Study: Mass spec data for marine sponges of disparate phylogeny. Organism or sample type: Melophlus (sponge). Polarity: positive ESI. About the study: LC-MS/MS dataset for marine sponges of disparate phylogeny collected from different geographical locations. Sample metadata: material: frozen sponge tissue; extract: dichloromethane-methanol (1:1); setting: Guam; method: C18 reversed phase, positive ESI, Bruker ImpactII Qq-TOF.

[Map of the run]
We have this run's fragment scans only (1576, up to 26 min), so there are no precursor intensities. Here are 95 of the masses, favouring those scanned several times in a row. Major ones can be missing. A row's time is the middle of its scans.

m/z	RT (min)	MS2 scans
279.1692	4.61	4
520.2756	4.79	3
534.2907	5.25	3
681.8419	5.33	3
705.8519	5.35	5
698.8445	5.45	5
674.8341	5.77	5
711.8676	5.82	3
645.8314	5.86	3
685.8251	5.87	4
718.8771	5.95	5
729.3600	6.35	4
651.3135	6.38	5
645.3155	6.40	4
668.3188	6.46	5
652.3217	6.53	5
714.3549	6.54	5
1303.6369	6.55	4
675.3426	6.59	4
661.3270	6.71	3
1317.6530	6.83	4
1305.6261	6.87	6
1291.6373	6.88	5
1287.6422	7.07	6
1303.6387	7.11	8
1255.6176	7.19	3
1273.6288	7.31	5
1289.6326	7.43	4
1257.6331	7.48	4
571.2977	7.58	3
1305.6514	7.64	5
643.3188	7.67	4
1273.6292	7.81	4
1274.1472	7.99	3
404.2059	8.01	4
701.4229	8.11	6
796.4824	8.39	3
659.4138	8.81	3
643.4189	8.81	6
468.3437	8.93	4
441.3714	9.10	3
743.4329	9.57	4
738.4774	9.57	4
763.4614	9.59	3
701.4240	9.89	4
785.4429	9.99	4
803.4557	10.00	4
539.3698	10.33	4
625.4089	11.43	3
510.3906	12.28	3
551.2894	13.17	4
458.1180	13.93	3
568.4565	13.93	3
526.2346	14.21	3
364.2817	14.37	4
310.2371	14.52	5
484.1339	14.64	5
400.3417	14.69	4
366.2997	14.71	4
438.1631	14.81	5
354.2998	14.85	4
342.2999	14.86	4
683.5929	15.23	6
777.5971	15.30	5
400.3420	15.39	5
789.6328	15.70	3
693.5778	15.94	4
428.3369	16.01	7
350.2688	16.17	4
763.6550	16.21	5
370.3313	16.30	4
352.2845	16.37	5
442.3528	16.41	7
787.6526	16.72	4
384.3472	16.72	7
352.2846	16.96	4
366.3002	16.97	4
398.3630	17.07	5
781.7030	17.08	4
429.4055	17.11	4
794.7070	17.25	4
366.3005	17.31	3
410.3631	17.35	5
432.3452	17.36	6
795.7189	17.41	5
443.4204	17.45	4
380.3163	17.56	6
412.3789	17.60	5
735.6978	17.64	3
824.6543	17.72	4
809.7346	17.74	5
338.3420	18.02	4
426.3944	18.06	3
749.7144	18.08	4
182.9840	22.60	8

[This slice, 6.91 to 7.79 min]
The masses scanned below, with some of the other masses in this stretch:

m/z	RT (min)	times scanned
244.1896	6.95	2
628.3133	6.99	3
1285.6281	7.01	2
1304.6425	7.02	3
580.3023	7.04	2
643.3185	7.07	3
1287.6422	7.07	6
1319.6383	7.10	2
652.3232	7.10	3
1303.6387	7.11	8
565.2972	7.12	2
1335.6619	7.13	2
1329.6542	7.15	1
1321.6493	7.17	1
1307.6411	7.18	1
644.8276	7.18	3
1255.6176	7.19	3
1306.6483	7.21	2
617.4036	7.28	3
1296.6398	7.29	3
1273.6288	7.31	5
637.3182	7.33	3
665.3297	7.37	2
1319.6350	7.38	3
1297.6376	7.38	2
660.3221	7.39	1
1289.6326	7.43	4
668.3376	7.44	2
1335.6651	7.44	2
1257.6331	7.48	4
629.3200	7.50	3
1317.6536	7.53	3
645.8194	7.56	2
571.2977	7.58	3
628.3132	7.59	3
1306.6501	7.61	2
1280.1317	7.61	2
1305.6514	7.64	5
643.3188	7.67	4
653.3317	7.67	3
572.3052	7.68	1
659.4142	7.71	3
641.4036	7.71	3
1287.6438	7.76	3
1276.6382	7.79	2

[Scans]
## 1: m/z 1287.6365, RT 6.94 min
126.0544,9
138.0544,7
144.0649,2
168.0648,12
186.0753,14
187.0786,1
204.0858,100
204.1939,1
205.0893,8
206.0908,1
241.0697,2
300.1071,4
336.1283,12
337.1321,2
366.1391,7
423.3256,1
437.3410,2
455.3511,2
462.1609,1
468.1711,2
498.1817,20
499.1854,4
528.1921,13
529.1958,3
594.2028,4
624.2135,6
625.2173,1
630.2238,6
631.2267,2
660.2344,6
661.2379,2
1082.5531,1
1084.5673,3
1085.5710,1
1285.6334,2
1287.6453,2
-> [M+H-H2O]+ of C62H98N2O27; a weak lead is Sarasinoside M, CC(=O)NC1C(OC2COC(OC3CCC4(C)C5=CCC6(C)C(=C(CCC4C3(C)C)O5)CCC6C(C)CC(=O)C=C(C)C)C(OC3OC(COC4OC(CO)C(O)C(O)C4OC4OC(CO)C(O)C(O)C4O)C(O)C(O)C3NC(C)=O)C2O)OC(CO)C(O)C1O or something close to it. What was isolated is the M+2 isotope of that ion.

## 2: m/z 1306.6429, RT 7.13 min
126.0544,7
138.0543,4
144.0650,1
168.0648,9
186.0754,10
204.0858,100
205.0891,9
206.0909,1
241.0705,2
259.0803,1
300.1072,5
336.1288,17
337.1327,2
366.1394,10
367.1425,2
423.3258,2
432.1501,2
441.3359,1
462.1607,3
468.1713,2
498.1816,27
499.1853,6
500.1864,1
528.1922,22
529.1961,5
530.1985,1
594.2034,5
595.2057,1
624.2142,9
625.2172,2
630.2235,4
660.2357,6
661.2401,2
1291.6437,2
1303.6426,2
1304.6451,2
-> C61H100N3O27+; most likely C61H96N2O27 as [M+NH4]+. No structure assigned.

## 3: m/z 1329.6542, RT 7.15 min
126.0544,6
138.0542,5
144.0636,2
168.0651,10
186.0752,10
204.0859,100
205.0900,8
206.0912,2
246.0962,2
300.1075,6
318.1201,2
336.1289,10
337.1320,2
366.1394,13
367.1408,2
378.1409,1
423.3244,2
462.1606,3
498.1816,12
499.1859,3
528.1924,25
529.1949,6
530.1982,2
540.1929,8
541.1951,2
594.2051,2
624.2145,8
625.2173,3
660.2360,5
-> C62H102N2NaO27+; most likely C62H102N2O27 as [M+Na]+. No structure assigned. Likely class: Prenol lipids. This ion alone may not settle the call.

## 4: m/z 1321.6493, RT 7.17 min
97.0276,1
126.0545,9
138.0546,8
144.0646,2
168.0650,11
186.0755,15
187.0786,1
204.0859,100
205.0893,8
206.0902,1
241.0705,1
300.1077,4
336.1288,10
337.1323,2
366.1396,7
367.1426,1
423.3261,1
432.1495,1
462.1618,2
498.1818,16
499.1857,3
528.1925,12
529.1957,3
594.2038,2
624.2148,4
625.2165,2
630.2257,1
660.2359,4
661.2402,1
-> Tentative composition C62H99N2O28+. What was isolated is the M+2 isotope of that ion.

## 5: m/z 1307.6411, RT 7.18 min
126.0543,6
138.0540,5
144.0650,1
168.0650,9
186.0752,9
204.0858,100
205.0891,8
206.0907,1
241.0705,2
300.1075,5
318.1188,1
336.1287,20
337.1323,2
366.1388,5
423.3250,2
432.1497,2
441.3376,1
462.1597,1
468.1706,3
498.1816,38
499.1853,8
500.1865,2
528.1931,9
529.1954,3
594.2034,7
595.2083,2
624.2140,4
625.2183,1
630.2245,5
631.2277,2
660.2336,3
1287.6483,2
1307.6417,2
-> Tentative composition C61H99N2O28+.

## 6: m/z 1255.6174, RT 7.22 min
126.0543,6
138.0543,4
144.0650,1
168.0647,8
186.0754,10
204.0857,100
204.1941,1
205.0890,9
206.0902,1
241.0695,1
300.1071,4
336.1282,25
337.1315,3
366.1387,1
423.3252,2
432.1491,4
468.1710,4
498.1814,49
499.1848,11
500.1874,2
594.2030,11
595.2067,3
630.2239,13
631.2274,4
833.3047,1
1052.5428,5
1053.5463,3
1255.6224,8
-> Fragments: 336.1282 C13H22NO9+, 204.0857 C8H14NO5+. [M+H-H2O]+ of C61H96N2O26; a weak lead is Sarasinoside M2, CC(=O)NC1C(OC2COC(OC3CCC4(C)C5=CCC6(C)C(=C(CCC4C3(C)C)O5)CCC6C(C)CC(=O)C=C(C)C)C(OC3OC(COC4OCC(O)C(O)C4OC4OC(CO)C(O)C(O)C4O)C(O)C(O)C3NC(C)=O)C2O)OC(CO)C(O)C1O or something close to it.

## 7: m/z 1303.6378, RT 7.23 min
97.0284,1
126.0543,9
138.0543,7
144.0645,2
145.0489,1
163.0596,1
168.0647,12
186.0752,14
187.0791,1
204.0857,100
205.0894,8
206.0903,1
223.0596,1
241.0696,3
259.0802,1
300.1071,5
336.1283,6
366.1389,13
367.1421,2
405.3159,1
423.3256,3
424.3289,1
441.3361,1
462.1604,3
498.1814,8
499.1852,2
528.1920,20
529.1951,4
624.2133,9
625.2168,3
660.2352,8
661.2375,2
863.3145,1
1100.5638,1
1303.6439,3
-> [M+H]+ of C62H98N2O27; a weak lead is Sarasinoside M, CC(=O)NC1C(OC2COC(OC3CCC4(C)C5=CCC6(C)C(=C(CCC4C3(C)C)O5)CCC6C(C)CC(=O)C=C(C)C)C(OC3OC(COC4OC(CO)C(O)C(O)C4OC4OC(CO)C(O)C(O)C4O)C(O)C(O)C3NC(C)=O)C2O)OC(CO)C(O)C1O or something close to it.
Chance of each structure: 7% Sarasinoside M, CC(=O)NC1C(OC2COC(OC3CCC4(C)C5=CCC6(C)C(=C(CCC4C3(C)C)O5)CCC6C(C)CC(=O)C=C(C)C)C(OC3OC(COC4OC(CO)C(O)C(O)C4OC4OC(CO)C(O)C(O)C4O)C(O)C(O)C3NC(C)=O)C2O)OC(CO)C(O)C1O as [M+H]+; 5% Sarasinoside H1/I1/O/P/Q/R, CC(=O)NC1C(OC2COC(OC3CCC4(C)C(CCC5=C6C(O)CC(C(C)CC(=O)C=C(C)C)C6(C)CCC54O)C3(C)C)C(OC3OC(COC4OC(CO)C(O)C(O)C4OC4OC(CO)C(O)C(O)C4O)C(O)C(O)C3NC(C)=O)C2O)OC(CO)C(O)C1O as [M+H-H2O]+; 88% something else

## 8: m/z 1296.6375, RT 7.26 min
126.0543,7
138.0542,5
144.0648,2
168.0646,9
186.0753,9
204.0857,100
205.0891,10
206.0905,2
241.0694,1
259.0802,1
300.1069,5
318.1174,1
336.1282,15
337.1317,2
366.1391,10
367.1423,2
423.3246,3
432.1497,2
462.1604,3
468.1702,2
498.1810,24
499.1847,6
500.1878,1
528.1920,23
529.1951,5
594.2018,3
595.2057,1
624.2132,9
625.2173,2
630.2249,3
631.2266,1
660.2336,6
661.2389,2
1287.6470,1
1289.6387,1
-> Ion formula C62H99NNaO26+; adduct and structure open. This ion alone may not settle the call.

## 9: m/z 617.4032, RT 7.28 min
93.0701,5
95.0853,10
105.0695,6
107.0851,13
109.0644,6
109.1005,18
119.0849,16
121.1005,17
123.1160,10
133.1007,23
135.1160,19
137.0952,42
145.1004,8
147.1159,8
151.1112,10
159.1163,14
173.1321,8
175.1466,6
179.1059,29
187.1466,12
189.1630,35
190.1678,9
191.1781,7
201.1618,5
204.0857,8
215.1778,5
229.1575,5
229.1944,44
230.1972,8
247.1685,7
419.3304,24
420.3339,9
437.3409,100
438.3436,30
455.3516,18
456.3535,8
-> Assigned product ions: 437.3409 C30H45O2+, 419.3304 C30H43O+, 229.1944 C17H25+, 189.1630 C14H21+, 179.1059 C11H15O2+, 137.0952 C9H13O+. Tentative composition C36H57O8+.

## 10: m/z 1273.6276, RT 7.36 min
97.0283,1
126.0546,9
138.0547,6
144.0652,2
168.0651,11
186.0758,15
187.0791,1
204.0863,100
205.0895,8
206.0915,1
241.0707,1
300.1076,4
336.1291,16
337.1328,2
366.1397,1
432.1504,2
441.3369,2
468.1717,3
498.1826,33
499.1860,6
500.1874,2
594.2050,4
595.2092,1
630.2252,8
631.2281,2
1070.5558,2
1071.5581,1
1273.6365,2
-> Ion formula C61H97N2O26+; adduct and structure open.

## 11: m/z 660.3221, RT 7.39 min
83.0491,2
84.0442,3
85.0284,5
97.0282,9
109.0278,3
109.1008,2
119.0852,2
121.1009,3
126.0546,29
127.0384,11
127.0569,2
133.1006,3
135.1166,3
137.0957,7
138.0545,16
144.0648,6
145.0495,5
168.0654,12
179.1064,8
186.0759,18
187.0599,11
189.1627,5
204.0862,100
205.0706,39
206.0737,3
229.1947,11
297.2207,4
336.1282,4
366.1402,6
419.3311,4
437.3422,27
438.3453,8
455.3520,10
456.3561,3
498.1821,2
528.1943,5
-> Tentative formulas, best first: C31H50NO14+ 0.29. Fragments with one fitting formula: 144.0648 C6H10NO3+, 85.0284 C4H5O2+.

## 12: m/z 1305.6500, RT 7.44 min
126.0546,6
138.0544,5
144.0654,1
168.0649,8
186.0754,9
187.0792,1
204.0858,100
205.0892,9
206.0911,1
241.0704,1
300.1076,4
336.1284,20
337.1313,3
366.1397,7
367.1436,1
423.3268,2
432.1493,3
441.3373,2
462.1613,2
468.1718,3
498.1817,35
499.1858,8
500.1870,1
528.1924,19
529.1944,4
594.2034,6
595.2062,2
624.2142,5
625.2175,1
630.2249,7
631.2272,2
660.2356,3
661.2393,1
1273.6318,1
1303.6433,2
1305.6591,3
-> Ion formula C62H101N2O27+; adduct and structure open.

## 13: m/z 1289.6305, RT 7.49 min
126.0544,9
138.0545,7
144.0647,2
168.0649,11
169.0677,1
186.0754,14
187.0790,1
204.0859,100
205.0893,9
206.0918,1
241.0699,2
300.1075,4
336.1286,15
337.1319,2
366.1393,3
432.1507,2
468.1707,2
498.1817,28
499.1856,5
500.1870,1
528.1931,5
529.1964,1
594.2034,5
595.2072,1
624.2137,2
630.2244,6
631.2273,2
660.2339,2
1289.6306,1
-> Ion formula C61H97N2O27+; adduct and structure open.

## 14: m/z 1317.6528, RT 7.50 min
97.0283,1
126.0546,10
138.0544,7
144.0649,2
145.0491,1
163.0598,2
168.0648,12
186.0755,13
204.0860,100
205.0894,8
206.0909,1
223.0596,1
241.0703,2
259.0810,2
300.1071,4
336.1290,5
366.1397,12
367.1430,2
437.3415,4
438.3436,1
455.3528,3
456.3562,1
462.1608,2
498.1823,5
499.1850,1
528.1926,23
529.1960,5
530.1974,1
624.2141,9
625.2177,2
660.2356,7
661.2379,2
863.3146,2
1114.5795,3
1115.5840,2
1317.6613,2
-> Peaks explained: 366.1397 C14H24NO10+, 204.0860 C8H14NO5+, 186.0755 C8H12NO4+, 168.0648 C8H10NO3+, 138.0544 C7H8NO2+, 126.0546 C6H8NO2+. [M+H-H2O]+ of C63H102N2O28; probably Sarasinoside H2/I2, COC1CC(C(C)CC(=O)C=C(C)C)C2(C)CCC3(O)C(=C12)CCC1C(C)(C)C(OC2OCC(OC4OC(CO)C(O)C(O)C4NC(C)=O)C(O)C2OC2OC(COC4OC(CO)C(O)C(O)C4OC4OC(CO)C(O)C(O)C4O)C(O)C(O)C2NC(C)=O)CCC13C or a near isomer. Likely class: Steroids and steroid derivatives.
Chance of each structure for C63H102N2O28 [M+H-H2O]+: 11% Sarasinoside H2/I2, COC1CC(C(C)CC(=O)C=C(C)C)C2(C)CCC3(O)C(=C12)CCC1C(C)(C)C(OC2OCC(OC4OC(CO)C(O)C(O)C4NC(C)=O)C(O)C2OC2OC(COC4OC(CO)C(O)C(O)C4OC4OC(CO)C(O)C(O)C4O)C(O)C(O)C2NC(C)=O)CCC13C; 89% something else

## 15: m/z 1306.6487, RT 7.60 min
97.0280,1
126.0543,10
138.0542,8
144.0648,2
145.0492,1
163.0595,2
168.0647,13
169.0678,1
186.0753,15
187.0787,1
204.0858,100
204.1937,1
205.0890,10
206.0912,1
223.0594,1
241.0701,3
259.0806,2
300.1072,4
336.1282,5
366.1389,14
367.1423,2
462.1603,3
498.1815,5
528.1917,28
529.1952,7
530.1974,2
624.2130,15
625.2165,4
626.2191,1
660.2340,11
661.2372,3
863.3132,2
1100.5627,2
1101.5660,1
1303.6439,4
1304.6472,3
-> C62H101N2O27+; most likely C62H100N2O27 as [M+H]+. No structure assigned. What was isolated is the M+1 isotope of that ion.

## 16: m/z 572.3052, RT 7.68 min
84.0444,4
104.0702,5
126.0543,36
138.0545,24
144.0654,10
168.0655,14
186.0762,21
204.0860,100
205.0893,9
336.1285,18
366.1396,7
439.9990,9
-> Tentative composition C28H46NO11+.

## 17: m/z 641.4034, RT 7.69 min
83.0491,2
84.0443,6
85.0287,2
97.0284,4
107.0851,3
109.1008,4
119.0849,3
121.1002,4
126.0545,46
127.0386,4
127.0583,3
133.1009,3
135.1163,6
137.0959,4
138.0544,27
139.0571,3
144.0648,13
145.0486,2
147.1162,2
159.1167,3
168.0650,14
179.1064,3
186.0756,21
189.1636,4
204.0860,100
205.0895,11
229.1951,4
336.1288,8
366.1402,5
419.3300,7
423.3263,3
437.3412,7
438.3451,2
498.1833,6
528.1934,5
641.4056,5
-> Ion formula C38H57O8+; adduct and structure open. This ion alone may not settle the call. Much of the strong signal is not assigned to this ion.

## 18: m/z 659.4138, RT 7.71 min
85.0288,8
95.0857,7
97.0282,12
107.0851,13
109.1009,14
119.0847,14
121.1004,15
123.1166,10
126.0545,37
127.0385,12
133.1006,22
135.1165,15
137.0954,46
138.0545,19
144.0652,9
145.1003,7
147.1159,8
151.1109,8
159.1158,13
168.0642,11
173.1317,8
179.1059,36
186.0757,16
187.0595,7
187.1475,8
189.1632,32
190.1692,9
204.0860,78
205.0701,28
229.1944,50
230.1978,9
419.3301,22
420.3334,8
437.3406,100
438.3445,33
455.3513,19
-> Assigned ions: 437.3406 C30H45O2+, 229.1944 C17H25+, 179.1059 C11H15O2+, 137.0954 C9H13O+. C38H59O9+; most likely C38H58O9 as [M+H]+. No structure assigned.

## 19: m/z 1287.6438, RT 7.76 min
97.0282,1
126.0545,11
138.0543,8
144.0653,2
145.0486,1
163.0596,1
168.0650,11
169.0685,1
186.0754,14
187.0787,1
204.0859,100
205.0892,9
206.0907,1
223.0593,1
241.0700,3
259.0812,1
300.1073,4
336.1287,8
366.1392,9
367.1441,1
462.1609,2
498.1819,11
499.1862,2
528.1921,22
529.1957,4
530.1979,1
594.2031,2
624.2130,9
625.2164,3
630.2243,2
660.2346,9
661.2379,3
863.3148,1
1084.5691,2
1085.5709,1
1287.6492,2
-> Ion formula C62H99N2O26+; adduct and structure open. Likely class: Steroids and steroid derivatives.

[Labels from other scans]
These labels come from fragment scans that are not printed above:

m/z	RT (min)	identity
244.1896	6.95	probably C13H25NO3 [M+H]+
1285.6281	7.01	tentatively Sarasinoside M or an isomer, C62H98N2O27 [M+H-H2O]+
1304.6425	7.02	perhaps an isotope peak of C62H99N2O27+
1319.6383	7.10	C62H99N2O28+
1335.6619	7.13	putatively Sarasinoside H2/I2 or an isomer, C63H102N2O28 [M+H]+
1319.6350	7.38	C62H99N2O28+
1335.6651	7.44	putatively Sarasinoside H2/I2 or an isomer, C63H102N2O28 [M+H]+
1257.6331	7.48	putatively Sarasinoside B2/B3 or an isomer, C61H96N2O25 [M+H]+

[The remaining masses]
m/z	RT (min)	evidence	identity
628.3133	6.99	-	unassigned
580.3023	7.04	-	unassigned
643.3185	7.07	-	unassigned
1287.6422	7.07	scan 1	perhaps an isotope peak of C62H97N2O26+
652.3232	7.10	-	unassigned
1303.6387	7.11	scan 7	tentatively Sarasinoside M or an isomer, C62H98N2O27 [M+H]+
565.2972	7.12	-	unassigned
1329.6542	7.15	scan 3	probably C62H102N2O27 [M+Na]+
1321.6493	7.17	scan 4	perhaps an isotope peak of C62H99N2O28+
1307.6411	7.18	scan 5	tentatively C61H99N2O28+
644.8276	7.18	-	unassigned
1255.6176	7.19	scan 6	tentatively Sarasinoside M2 or an isomer, C61H96N2O26 [M+H-H2O]+
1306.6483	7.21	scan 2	probably C61H96N2O27 [M+NH4]+
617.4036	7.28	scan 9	tentatively C36H57O8+
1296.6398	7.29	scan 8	probably C62H99NNaO26+
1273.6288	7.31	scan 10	C61H97N2O26+
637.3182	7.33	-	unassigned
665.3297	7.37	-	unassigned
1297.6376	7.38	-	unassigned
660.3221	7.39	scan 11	unassigned
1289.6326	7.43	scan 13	C61H97N2O27+
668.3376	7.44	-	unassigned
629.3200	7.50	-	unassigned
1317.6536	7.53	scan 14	likely Sarasinoside H2/I2 or an isomer, C63H102N2O28 [M+H-H2O]+
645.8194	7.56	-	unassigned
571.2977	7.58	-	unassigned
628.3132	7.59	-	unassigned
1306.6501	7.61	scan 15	perhaps an isotope peak of C62H101N2O27+
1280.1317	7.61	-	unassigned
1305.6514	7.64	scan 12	C62H101N2O27+
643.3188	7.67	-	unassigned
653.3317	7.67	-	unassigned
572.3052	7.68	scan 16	tentatively C28H46NO11+
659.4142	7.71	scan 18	probably C38H58O9 [M+H]+
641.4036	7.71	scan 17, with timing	probably [M+H-H2O]+ of the molecule that gives 659.4142 (C38H58O9)
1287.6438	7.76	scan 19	C62H99N2O26+
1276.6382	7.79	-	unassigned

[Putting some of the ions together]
- At 7.71 min, 2 masses probably come from one molecule, C38H58O9: 659.4142 [M+H]+ and 641.4036 [M+H-H2O]+.